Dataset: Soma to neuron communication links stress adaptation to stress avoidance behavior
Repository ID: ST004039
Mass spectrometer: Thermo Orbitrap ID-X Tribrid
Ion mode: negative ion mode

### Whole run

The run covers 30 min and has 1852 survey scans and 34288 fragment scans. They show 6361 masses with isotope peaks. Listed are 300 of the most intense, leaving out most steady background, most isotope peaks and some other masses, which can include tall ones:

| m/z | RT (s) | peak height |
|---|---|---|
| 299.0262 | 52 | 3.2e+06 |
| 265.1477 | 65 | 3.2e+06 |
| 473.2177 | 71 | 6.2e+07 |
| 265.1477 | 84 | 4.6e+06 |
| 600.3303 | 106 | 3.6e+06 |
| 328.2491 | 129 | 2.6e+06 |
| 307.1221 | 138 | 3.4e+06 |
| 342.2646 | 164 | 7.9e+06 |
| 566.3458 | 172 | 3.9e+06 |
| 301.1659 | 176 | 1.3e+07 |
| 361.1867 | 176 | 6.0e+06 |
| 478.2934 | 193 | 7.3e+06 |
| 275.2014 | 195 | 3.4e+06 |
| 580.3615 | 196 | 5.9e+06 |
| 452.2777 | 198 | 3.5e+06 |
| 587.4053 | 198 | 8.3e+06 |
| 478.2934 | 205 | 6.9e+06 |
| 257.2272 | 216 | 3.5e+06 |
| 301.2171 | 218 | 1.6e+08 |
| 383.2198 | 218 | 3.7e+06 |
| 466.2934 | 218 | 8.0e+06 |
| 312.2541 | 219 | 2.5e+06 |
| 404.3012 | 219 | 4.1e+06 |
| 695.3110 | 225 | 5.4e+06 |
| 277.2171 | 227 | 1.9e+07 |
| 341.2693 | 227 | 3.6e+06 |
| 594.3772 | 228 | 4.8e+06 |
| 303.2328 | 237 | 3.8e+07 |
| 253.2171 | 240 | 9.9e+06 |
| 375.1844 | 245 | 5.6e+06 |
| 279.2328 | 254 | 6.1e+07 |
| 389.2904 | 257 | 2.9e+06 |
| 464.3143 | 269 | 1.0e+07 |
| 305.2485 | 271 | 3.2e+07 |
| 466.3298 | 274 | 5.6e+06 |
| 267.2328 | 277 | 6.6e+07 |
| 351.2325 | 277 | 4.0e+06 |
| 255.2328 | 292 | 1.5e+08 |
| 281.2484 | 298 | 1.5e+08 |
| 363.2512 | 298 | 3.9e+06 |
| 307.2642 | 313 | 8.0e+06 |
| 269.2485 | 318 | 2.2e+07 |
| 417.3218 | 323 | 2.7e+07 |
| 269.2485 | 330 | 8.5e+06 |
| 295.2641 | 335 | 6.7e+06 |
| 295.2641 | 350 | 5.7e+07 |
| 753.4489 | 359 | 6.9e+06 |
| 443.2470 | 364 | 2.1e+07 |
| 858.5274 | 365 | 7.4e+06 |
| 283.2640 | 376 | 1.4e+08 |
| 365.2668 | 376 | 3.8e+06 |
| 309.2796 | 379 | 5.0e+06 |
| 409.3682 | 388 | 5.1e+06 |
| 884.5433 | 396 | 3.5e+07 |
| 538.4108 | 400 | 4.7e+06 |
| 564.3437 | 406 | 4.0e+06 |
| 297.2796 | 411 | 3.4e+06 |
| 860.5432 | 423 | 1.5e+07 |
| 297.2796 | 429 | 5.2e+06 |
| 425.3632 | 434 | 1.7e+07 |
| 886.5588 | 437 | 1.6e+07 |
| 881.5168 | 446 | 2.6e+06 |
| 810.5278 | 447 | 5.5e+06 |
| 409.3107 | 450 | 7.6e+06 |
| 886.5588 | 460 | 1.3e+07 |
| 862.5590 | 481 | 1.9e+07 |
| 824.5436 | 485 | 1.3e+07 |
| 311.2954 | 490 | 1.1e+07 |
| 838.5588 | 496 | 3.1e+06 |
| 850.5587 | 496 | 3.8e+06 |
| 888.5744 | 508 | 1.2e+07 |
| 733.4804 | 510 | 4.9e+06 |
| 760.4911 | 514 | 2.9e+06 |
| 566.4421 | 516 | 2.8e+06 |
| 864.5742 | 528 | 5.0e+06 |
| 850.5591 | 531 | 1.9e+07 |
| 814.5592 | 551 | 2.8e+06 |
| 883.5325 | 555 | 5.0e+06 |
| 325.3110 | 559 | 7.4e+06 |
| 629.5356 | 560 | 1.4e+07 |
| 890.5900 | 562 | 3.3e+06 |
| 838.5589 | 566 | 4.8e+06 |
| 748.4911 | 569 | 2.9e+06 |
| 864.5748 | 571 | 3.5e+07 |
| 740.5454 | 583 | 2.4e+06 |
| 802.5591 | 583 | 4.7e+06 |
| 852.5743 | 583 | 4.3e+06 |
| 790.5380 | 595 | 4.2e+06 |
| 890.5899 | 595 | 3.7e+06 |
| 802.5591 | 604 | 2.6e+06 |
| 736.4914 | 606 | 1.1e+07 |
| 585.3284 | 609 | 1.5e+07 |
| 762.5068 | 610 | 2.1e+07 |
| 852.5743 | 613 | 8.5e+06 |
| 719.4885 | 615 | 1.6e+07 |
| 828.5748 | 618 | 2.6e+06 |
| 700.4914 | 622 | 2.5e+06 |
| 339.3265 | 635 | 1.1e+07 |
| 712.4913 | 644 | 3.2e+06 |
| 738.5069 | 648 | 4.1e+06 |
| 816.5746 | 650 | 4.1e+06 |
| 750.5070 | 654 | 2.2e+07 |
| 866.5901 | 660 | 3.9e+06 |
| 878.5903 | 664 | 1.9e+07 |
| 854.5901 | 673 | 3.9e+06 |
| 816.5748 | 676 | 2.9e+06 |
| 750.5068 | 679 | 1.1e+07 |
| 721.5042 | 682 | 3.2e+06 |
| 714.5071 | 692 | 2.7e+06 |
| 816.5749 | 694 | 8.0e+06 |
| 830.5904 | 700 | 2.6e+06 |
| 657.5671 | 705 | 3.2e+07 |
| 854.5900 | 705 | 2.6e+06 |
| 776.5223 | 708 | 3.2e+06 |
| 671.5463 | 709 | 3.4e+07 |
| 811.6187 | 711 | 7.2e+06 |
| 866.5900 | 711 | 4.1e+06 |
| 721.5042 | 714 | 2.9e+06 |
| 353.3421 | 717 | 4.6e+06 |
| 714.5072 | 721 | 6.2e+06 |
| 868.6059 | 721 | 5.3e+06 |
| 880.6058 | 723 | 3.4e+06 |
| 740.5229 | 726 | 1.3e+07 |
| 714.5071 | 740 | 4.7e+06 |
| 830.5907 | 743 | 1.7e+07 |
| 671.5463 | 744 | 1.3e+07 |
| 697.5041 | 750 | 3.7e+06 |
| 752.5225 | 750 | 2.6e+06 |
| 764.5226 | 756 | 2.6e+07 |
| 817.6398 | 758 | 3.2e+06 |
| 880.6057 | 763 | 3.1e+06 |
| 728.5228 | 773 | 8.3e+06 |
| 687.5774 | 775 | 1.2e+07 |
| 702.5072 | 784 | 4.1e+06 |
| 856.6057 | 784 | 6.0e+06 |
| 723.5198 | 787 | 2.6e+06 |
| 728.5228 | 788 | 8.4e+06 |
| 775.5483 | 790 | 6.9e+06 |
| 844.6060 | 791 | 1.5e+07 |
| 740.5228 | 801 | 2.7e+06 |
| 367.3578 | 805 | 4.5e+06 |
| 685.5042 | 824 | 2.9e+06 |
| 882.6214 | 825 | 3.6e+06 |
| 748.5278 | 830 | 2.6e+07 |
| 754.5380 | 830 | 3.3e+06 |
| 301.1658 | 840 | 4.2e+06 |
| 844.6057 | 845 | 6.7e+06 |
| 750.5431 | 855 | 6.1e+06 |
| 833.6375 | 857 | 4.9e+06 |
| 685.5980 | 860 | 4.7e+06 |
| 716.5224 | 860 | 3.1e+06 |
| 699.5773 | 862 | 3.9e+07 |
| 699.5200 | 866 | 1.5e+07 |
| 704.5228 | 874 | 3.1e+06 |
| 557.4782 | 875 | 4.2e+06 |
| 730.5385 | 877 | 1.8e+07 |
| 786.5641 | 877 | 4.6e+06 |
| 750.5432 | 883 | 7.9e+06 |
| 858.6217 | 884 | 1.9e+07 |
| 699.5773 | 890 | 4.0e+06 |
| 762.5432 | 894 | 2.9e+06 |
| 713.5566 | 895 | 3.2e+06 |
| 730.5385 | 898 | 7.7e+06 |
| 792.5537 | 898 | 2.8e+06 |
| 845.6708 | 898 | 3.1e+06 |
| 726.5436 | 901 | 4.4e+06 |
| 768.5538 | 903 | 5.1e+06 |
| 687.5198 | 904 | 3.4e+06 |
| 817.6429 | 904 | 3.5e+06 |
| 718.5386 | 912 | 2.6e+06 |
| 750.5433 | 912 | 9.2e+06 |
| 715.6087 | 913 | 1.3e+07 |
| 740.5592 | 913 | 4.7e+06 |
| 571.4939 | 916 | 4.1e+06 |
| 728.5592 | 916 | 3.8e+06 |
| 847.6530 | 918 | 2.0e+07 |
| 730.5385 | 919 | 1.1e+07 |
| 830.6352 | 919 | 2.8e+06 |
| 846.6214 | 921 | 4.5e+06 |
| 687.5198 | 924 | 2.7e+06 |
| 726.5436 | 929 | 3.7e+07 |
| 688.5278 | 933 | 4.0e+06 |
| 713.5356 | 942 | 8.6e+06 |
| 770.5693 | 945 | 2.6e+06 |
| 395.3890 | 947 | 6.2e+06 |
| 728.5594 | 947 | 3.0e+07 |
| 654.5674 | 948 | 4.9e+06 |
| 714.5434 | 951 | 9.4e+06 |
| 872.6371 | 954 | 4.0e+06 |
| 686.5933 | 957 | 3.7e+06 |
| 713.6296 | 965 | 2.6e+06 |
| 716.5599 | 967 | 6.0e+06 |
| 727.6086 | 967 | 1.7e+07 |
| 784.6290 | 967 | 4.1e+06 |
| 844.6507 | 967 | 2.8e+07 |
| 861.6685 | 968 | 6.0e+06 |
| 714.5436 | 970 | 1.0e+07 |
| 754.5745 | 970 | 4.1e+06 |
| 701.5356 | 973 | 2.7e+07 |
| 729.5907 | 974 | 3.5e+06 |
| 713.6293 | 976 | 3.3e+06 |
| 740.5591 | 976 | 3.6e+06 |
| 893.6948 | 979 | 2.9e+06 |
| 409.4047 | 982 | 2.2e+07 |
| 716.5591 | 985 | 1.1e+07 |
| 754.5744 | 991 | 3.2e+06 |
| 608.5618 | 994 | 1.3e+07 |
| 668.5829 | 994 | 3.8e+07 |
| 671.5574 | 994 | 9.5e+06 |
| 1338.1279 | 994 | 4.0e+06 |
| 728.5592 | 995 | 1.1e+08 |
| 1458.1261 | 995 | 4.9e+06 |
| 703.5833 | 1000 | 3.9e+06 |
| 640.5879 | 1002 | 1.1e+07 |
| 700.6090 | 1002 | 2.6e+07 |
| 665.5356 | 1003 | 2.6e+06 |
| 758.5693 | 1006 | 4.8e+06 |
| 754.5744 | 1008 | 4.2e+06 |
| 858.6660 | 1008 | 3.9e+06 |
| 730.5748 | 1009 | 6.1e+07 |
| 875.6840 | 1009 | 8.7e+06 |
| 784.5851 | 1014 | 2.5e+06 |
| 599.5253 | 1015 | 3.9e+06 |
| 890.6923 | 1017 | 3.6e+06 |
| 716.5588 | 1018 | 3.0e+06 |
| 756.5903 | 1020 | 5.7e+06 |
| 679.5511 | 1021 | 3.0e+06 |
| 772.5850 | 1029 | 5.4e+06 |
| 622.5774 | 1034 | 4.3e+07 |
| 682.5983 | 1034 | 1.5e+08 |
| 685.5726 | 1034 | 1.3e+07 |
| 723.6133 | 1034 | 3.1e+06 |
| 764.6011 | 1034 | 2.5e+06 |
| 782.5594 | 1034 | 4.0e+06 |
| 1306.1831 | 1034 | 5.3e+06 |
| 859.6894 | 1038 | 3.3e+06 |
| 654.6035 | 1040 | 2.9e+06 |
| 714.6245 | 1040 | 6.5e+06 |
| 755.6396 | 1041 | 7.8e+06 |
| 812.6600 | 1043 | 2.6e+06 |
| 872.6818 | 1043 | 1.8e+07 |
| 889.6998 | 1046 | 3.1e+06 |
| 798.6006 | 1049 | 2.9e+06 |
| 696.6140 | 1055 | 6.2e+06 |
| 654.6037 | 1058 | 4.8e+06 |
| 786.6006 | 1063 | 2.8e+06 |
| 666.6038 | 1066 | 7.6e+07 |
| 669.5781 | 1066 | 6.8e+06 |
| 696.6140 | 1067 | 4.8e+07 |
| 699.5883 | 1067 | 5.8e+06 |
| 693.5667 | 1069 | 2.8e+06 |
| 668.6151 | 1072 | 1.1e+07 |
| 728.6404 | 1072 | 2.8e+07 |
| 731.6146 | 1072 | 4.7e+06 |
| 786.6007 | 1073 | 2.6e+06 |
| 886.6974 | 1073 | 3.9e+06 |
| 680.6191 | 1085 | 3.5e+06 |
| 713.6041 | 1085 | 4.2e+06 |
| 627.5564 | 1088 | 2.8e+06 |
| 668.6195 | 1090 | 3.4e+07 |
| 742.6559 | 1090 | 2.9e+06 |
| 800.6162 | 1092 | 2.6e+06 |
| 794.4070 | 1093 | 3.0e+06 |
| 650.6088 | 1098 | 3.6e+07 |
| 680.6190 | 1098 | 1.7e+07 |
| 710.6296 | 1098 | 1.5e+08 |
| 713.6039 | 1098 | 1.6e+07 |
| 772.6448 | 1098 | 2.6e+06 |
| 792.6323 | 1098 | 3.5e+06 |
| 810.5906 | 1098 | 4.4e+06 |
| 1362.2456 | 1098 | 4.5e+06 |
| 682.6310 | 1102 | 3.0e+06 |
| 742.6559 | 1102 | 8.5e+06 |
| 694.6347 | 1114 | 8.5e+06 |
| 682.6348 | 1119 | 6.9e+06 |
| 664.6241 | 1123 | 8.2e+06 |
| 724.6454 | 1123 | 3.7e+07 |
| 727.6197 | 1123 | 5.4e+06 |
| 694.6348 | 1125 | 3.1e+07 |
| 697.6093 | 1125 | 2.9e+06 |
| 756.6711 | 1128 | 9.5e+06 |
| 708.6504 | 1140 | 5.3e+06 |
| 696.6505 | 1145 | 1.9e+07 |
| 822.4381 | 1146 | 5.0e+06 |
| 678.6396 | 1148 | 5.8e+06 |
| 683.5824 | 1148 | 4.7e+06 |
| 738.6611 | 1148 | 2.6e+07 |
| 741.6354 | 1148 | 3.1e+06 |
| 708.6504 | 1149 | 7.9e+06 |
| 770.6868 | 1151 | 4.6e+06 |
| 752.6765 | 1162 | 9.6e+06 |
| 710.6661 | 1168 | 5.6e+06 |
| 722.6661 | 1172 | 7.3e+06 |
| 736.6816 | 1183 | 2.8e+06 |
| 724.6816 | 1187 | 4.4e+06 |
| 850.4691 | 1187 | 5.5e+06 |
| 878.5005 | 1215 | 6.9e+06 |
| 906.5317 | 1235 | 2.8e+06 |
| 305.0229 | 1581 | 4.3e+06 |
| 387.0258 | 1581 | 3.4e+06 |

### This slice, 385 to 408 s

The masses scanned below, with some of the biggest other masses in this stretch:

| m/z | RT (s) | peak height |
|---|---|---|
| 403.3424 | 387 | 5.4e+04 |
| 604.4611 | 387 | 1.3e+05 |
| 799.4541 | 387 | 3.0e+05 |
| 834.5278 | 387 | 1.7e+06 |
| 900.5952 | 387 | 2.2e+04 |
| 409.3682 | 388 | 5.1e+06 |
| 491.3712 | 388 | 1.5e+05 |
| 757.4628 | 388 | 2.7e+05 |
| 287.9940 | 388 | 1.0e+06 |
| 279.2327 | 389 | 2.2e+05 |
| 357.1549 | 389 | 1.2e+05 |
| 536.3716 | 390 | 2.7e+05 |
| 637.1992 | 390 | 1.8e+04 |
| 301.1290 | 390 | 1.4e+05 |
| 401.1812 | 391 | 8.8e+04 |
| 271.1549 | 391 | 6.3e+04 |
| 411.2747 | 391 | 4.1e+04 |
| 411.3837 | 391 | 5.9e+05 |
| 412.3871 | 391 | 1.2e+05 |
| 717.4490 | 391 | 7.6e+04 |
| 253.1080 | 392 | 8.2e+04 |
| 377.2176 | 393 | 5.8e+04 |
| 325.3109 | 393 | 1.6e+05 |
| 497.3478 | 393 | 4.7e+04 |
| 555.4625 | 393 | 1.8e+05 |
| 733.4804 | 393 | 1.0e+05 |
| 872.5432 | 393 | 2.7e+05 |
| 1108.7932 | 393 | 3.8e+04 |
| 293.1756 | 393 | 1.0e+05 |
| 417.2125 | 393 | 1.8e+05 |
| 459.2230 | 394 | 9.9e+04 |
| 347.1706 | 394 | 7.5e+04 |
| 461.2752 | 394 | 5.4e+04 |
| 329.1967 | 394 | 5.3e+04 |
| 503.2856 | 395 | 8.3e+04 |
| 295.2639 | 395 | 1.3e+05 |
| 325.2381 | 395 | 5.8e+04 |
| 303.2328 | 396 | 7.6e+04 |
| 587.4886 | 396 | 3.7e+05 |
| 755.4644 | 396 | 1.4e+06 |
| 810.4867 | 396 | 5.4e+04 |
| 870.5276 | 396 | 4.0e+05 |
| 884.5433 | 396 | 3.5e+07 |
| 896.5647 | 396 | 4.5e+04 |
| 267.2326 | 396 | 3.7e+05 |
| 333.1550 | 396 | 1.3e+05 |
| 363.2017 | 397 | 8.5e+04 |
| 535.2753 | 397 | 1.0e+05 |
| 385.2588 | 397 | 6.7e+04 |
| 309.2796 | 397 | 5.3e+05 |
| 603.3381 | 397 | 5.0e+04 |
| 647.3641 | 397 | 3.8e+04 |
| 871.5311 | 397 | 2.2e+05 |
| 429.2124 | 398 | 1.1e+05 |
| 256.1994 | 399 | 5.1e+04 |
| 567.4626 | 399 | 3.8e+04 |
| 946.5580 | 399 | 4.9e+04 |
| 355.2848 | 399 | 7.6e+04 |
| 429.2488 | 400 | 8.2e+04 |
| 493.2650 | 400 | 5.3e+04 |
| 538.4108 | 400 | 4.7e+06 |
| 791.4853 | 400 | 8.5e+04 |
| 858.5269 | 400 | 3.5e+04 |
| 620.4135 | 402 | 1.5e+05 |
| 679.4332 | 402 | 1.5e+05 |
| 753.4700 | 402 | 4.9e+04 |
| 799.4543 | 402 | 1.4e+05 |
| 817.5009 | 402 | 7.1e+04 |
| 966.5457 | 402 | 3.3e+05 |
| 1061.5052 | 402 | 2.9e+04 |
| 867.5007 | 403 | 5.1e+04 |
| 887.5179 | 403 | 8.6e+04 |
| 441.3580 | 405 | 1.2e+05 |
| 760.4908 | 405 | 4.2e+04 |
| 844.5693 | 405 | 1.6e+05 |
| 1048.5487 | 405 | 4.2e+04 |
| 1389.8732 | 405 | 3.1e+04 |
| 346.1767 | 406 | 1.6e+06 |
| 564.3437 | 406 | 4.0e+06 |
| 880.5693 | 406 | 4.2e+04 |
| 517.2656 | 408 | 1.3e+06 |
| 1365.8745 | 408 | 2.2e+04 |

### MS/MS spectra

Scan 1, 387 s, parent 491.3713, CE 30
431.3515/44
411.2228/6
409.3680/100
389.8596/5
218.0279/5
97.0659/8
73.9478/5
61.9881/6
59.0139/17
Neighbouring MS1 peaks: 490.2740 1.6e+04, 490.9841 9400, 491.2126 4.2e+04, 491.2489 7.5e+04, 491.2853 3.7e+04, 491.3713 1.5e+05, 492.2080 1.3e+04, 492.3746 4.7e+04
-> Precursor loses C2H4O2 to 431.3515. The spectrum may be mixed.

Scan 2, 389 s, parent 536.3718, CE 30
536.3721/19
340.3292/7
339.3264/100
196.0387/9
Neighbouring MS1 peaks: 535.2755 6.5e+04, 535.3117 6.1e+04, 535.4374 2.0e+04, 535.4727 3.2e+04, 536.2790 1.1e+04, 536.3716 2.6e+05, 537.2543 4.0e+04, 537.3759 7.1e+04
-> Peaks explained: 339.3264 C22H43O2-, 196.0387 C5H11NO5P-. [M-H]- of LPE 22:0, C27H56NO7P (rule-based lipid annotation). Branching and the place of the chain on the backbone are not determined.

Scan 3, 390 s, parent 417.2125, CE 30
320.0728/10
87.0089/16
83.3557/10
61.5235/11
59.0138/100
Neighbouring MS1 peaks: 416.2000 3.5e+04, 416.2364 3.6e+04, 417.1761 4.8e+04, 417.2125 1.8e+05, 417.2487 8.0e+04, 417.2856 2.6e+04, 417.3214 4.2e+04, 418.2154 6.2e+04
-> Assigned product ions: 87.0089 C3H3O3-, 59.0138 C2H3O2-. Tentative composition C20H33O9-. The spectrum may be mixed.

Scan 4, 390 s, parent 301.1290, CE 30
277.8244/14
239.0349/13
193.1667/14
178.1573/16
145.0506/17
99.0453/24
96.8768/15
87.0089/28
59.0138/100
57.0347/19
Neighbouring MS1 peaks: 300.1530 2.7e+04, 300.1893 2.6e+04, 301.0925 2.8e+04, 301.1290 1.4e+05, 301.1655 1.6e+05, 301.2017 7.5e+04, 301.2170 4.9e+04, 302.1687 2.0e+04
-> Peaks explained: 99.0453 C5H7O2-, 87.0089 C3H3O3-, 59.0138 C2H3O2-. Tentative composition C14H21O7-. The spectrum may be mixed.

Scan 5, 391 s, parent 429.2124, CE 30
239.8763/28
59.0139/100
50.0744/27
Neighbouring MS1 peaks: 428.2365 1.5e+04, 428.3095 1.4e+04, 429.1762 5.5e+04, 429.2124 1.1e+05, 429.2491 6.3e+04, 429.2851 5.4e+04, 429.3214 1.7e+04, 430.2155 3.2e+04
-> Tentative composition C21H33O9-. The spectrum may be mixed.

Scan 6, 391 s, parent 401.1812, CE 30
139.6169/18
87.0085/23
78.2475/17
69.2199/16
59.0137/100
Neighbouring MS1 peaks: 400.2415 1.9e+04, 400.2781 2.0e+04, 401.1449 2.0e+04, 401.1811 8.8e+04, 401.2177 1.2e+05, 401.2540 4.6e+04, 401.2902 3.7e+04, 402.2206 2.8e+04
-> Assigned product ions: 87.0085 C3H3O3-, 59.0137 C2H3O2-. Ion formula C19H29O9-; adduct and structure open. The spectrum may be mixed.

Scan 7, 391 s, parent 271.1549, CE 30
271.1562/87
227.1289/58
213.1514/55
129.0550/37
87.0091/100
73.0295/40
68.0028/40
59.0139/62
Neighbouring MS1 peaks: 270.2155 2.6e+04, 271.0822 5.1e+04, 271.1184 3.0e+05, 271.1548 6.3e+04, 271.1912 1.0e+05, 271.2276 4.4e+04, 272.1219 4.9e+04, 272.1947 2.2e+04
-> Ion formula C14H23O5-; adduct and structure open.

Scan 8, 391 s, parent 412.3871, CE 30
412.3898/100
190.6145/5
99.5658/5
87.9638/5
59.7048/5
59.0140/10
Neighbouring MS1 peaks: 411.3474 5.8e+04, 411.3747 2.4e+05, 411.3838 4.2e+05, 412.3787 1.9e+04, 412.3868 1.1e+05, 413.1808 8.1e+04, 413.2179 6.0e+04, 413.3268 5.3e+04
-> Tentative composition C26H51O3-. The selected precursor is its M+1 isotope peak. The spectrum may be mixed.

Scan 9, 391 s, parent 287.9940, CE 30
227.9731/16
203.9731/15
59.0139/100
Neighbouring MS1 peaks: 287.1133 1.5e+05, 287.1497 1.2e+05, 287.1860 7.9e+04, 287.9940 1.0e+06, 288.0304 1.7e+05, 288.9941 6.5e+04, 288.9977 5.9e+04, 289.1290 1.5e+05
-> Tentative formulas, best first: C8H8N3O5P2-, score 0.68. Top candidate: [M-H]- of C8H9N3O5P2. Precursor loses C2H4O2 to 227.9731.

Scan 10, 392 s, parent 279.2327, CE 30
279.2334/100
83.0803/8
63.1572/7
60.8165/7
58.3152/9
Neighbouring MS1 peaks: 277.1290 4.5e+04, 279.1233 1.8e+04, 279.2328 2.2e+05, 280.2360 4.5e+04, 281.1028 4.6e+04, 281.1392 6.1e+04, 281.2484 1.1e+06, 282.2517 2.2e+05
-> Ion formula C18H31O2-; adduct and structure open. Possibly formed in the source.

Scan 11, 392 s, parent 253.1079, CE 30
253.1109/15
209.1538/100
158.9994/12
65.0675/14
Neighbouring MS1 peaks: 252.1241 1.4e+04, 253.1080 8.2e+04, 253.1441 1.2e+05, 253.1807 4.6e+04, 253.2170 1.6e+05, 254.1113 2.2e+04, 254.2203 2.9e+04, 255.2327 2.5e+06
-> Tentative composition C13H17O5-. Another ion of the same compound would help confirm this. The spectrum may be mixed.

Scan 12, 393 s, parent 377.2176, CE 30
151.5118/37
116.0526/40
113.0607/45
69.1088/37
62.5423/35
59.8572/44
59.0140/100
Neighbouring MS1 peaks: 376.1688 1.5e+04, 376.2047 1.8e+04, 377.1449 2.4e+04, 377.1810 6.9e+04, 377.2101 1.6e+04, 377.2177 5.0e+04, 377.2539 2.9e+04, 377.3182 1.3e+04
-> Fragment formulas: 113.0607 C6H9O2-, 59.0140 C2H3O2-. Ion formula C18H33O8-; adduct and structure open. Much of the strong signal is not assigned to this ion. The spectrum may be mixed.

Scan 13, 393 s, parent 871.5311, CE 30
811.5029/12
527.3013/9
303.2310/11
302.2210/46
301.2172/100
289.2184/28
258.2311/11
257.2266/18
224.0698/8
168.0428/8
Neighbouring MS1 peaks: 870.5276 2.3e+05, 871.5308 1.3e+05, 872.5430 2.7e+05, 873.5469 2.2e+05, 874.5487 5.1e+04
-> A weak lead: PC 40:10, C48H76NO8P, [M+HCOO]-. The selected precursor is its M+1 isotope peak.

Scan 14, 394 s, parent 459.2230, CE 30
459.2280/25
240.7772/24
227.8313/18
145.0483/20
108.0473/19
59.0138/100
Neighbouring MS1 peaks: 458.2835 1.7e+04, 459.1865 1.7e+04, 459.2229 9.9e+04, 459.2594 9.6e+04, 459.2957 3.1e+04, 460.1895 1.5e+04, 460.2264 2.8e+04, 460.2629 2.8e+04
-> Ion formula C22H35O10-; adduct and structure open. This scan alone may not settle the call. The spectrum may be mixed.

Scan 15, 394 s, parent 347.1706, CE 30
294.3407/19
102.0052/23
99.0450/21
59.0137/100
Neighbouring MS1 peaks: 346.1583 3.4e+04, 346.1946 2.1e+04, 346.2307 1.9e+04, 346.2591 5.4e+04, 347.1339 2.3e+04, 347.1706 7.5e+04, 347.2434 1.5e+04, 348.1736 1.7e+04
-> Fragments: 99.0450 C5H7O2-, 59.0137 C2H3O2-. Ion formula C16H27O8-; adduct and structure open.

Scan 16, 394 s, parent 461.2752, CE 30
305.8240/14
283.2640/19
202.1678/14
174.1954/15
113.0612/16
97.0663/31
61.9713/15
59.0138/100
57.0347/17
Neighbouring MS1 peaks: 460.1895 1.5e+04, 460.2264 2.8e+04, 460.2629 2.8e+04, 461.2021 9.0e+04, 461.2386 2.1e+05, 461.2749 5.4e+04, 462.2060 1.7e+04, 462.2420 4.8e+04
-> Tentative formulas, best first: C23H41O9-, score 0.77; C24H45O4S2-, score 0.20. The spectrum may be mixed.

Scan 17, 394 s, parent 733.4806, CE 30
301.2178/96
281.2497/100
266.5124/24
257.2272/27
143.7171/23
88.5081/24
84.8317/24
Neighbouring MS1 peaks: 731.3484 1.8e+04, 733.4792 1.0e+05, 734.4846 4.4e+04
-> Fragments: 301.2178 C20H29O2-, 257.2272 C19H29-. Ion C42H70O8P-, likely [M-H]- of C42H71O8P; structure open.

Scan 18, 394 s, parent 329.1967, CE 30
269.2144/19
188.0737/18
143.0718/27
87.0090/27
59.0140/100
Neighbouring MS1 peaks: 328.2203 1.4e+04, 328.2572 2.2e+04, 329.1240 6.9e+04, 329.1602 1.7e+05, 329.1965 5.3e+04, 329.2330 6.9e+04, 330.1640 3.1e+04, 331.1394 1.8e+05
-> Ion formula C17H29O6-; adduct and structure open.

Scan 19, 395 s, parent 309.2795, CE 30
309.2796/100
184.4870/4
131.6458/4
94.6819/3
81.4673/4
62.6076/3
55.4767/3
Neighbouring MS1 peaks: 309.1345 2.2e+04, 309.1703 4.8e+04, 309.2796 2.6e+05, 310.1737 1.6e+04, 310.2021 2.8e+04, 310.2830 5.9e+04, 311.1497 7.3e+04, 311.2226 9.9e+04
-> Tentative composition C20H37O2-. This scan alone may not settle the call.

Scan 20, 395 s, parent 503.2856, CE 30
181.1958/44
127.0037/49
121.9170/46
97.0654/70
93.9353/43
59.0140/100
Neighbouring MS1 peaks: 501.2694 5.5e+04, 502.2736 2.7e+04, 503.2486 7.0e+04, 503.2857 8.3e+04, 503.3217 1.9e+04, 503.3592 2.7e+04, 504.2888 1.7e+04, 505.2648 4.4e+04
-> Tentative composition C25H43O10-. Another ion of the same compound would help confirm this. The spectrum may be mixed.

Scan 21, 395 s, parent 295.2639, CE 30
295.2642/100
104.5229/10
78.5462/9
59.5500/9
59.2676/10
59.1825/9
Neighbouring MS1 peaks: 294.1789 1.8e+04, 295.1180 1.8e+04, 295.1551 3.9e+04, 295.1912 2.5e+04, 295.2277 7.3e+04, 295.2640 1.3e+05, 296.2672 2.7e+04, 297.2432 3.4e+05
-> Tentative composition C19H35O2-. This scan alone may not settle the call. The spectrum may be mixed.

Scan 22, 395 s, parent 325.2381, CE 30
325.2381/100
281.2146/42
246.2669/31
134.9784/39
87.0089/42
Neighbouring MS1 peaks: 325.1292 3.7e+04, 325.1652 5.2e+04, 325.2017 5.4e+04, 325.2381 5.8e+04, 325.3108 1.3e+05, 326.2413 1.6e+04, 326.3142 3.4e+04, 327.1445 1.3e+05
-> Tentative composition C19H33O4-. This scan alone may not settle the call. The spectrum may be mixed.

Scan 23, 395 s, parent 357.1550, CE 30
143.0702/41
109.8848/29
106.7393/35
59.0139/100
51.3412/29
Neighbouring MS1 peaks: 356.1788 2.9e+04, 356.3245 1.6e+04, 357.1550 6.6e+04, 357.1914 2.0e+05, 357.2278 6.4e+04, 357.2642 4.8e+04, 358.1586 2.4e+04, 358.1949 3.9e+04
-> Tentative composition C17H25O8-. The spectrum may be mixed.

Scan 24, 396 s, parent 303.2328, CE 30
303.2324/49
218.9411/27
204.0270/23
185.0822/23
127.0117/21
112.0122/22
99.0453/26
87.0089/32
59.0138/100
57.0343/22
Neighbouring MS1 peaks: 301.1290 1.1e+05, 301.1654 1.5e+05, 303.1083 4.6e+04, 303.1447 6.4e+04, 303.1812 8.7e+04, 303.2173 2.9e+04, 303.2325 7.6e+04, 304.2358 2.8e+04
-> Tentative composition C20H31O2-. This scan alone may not settle the call. The spectrum may be mixed.

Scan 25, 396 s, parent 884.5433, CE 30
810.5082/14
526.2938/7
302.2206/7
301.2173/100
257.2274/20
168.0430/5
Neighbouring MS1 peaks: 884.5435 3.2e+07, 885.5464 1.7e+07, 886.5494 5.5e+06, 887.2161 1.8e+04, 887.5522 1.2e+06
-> Assigned ions: 810.5082 C47H73NO8P-, 526.2938 C27H45NO7P-, 301.2173 C20H29O2-, 257.2274 C19H29-, 168.0430 C4H11NO4P-. Level 3: PC 20:5_20:5 | C48H76NO8P | [M+CH3COO]-.

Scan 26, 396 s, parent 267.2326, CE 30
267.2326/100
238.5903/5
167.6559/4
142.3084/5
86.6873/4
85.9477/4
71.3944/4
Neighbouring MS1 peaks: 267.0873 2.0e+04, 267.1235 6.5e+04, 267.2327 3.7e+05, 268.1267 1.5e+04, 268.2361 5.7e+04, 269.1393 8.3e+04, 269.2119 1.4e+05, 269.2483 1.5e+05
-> Ion formula C17H31O2-; adduct and structure open. This scan alone may not settle the call.

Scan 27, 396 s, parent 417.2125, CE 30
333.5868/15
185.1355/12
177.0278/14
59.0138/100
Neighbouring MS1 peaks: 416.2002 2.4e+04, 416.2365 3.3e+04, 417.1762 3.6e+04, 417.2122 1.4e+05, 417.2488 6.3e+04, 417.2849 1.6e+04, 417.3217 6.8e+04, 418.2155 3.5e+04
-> Ion formula C20H33O9-; adduct and structure open. This scan alone may not settle the call. The spectrum may be mixed.

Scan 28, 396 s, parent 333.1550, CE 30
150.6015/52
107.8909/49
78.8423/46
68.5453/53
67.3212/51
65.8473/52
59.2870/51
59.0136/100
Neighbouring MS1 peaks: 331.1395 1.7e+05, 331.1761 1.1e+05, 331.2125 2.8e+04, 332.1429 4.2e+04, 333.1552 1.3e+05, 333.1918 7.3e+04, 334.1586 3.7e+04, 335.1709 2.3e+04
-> Ion formula C15H25O8-; adduct and structure open. This scan alone may not settle the call. Much of the strong signal is not assigned to this ion.

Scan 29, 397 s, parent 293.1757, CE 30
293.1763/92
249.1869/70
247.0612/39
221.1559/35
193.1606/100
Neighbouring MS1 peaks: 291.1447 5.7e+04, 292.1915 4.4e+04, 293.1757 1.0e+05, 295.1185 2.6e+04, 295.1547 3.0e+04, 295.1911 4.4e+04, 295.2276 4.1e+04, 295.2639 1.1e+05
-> Fragments: 249.1869 C16H25O2-, 193.1606 C13H21O-. Ion C17H25O4-, likely [M-H]- of C17H26O4; structure open.

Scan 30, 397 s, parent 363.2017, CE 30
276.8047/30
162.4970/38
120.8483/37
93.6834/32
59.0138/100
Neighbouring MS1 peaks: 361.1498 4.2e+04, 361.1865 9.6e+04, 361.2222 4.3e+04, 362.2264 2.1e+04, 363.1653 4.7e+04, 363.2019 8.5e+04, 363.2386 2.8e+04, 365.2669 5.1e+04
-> Tentative composition C17H31O8-. Much of the strong signal is not assigned to this ion.

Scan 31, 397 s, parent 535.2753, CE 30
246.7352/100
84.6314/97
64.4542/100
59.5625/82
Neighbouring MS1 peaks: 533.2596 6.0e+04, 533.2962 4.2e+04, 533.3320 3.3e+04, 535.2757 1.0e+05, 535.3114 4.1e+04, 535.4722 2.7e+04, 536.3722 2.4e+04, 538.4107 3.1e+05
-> Tentative composition C25H43O12-. Another ion of the same compound would help confirm this. Much of the strong signal is not assigned to this ion.

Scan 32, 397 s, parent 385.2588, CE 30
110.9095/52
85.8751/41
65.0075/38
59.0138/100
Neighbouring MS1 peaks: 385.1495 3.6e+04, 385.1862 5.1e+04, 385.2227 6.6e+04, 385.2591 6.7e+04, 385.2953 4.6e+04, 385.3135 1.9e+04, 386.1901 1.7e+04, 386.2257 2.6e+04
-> Tentative composition C21H37O6-. This scan alone may not settle the call. The spectrum may be mixed.

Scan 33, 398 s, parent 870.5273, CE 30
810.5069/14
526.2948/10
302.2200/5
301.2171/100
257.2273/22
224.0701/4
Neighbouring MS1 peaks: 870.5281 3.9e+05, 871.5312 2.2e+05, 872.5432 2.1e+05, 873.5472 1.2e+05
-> Appears at about the same time as scan 25, and together they fit one molecule, C48H76NO8P, as [M+CH3COO]- there and [M+HCOO]- here. Assigned ions: 810.5069 C47H73NO8P-, 526.2948 C27H45NO7P-, 301.2171 C20H29O2-, 257.2273 C19H29-, 224.0701 C7H15NO5P-. Level 3: PC 20:5_20:5 | C48H76NO8P | [M+HCOO]-. Chain lengths come from the fragments; sn-positions and double-bond positions are open.

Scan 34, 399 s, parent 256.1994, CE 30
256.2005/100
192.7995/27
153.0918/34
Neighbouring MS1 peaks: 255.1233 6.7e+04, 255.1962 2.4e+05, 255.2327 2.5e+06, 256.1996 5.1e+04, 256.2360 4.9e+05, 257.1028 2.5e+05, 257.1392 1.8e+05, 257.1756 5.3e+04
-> Tentative composition C15H27O3-. The selected precursor is its M+1 isotope peak. The spectrum may be mixed.

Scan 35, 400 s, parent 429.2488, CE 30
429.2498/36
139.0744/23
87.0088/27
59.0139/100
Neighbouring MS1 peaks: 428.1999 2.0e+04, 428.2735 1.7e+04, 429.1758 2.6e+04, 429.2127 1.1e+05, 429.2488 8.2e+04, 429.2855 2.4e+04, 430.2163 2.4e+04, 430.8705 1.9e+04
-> Tentative composition C22H37O8-. The spectrum may be mixed.

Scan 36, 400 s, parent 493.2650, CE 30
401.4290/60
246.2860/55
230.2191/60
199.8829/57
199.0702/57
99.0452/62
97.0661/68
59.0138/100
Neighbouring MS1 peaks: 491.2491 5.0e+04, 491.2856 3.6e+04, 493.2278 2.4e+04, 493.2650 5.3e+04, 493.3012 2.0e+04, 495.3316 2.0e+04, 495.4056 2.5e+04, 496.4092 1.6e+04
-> Tentative composition C23H41O11-. Another ion of the same compound would help confirm this. Much of the strong signal is not assigned to this ion.

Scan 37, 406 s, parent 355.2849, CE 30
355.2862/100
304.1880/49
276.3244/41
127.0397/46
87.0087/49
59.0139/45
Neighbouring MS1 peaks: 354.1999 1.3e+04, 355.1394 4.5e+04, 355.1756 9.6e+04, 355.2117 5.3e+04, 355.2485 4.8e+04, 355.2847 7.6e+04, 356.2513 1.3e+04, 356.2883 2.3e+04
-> Peaks explained: 127.0397 C6H7O3-, 87.0087 C3H3O3-, 59.0139 C2H3O2-. Tentative composition C21H39O4-. The spectrum may be mixed.

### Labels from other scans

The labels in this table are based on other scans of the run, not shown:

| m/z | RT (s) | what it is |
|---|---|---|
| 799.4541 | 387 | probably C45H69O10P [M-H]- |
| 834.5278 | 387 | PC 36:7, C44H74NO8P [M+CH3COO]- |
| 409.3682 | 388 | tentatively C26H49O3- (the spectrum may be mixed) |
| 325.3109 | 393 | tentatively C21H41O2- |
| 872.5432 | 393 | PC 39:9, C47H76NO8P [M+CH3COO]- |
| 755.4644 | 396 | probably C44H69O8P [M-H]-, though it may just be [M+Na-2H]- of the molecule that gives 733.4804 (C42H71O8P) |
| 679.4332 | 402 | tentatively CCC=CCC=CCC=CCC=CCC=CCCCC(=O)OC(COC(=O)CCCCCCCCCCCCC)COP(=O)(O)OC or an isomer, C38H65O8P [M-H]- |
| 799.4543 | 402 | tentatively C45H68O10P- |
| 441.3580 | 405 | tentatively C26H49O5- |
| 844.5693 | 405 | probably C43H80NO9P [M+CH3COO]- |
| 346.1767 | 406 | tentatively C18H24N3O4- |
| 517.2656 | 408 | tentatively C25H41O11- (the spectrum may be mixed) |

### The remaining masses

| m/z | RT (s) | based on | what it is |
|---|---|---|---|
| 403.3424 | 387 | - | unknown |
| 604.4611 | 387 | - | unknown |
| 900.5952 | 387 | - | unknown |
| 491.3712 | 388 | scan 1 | unknown |
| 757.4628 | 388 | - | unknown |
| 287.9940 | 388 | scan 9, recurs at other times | unknown (perhaps background, or a peak's tail) |
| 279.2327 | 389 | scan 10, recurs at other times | probably C18H31O2- (perhaps background, or a peak's tail) |
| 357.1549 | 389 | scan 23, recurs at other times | tentatively C17H25O8- (the spectrum may be mixed) (perhaps background, or a peak's tail) |
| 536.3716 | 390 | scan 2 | LPE 22:0, C27H56NO7P [M-H]- |
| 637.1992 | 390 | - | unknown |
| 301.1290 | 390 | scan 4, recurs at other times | tentatively C14H21O7- (the spectrum may be mixed) (perhaps background, or a peak's tail) |
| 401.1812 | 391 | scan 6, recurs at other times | C19H29O9- (the spectrum may be mixed) (perhaps background, or a peak's tail) |
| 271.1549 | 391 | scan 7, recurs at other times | C14H23O5- (perhaps background, or a peak's tail) |
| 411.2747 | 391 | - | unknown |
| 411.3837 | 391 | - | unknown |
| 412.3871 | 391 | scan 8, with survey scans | probably an isotope peak of 411.3837 |
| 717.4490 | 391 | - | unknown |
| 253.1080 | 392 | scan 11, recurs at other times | tentatively C13H17O5- (the spectrum may be mixed) (perhaps background, or a peak's tail) |
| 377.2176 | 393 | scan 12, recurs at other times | probably C18H33O8- (the spectrum may be mixed) (perhaps background, or a peak's tail) |
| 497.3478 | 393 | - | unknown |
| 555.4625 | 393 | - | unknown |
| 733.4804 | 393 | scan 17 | probably C42H71O8P [M-H]- |
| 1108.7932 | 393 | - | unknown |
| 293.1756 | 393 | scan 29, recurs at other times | probably C17H26O4 [M-H]- (perhaps background, or a peak's tail) |
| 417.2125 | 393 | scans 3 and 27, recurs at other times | tentatively C20H33O9- (the spectrum may be mixed) (perhaps background, or a peak's tail) |
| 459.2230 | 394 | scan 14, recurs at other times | probably C22H35O10- (the spectrum may be mixed) (perhaps background, or a peak's tail) |
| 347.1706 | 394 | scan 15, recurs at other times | C16H27O8- (perhaps background, or a peak's tail) |
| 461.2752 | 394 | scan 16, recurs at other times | unknown (perhaps background, or a peak's tail) |
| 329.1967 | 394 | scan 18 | C17H29O6- |
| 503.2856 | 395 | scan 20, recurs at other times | tentatively C25H43O10- (the spectrum may be mixed) (perhaps background, or a peak's tail) |
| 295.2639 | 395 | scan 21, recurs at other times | tentatively C19H35O2- (the spectrum may be mixed) (perhaps background, or a peak's tail) |
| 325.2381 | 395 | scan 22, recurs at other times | tentatively C19H33O4- (the spectrum may be mixed) (perhaps background, or a peak's tail) |
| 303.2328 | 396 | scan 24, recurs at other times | tentatively C20H31O2- (the spectrum may be mixed) (perhaps background, or a peak's tail) |
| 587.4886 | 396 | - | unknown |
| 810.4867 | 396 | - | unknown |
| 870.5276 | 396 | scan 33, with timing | probably [M+HCOO]- of the molecule that gives 884.5433 (PC 20:5_20:5) |
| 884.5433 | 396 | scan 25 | PC 20:5_20:5, C48H76NO8P [M+CH3COO]- |
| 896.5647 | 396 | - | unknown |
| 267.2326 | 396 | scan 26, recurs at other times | probably C17H31O2- (perhaps background, or a peak's tail) |
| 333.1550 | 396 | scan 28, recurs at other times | probably C15H25O8- (the spectrum may be mixed) (perhaps background, or a peak's tail) |
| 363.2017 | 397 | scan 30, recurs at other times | tentatively C17H31O8- (the spectrum may be mixed) (perhaps background, or a peak's tail) |
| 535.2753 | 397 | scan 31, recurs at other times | tentatively C25H43O12- (the spectrum may be mixed) (perhaps background, or a peak's tail) |
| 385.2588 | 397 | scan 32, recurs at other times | tentatively C21H37O6- (the spectrum may be mixed) (perhaps background, or a peak's tail) |
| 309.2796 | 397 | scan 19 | tentatively C20H37O2- |
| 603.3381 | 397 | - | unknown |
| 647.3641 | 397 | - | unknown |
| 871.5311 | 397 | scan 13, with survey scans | probably an isotope peak of 870.5276 |
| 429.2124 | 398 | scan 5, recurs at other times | tentatively C21H33O9- (the spectrum may be mixed) (perhaps background, or a peak's tail) |
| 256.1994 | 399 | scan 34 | perhaps an isotope peak of C15H27O3- |
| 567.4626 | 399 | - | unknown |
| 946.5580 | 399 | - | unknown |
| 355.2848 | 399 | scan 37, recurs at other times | tentatively C21H39O4- (the spectrum may be mixed) (perhaps background, or a peak's tail) |
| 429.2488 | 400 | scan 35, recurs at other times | tentatively C22H37O8- (the spectrum may be mixed) (perhaps background, or a peak's tail) |
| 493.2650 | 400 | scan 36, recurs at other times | tentatively C23H41O11- (the spectrum may be mixed) (perhaps background, or a peak's tail) |
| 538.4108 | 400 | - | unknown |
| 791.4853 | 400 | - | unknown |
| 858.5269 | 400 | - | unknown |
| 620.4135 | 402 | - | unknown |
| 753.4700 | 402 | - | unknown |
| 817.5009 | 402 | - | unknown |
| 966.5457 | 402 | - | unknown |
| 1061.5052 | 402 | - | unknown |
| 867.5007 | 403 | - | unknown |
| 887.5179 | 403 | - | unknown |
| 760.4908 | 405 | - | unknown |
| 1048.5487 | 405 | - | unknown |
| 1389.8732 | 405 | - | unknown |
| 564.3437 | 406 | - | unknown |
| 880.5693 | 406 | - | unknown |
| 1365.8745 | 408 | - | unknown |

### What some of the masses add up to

- At 396 s, 2 masses probably come from one molecule, PC 20:5_20:5 (C48H76NO8P): 884.5433 [M+CH3COO]- and 870.5276 [M+HCOO]-.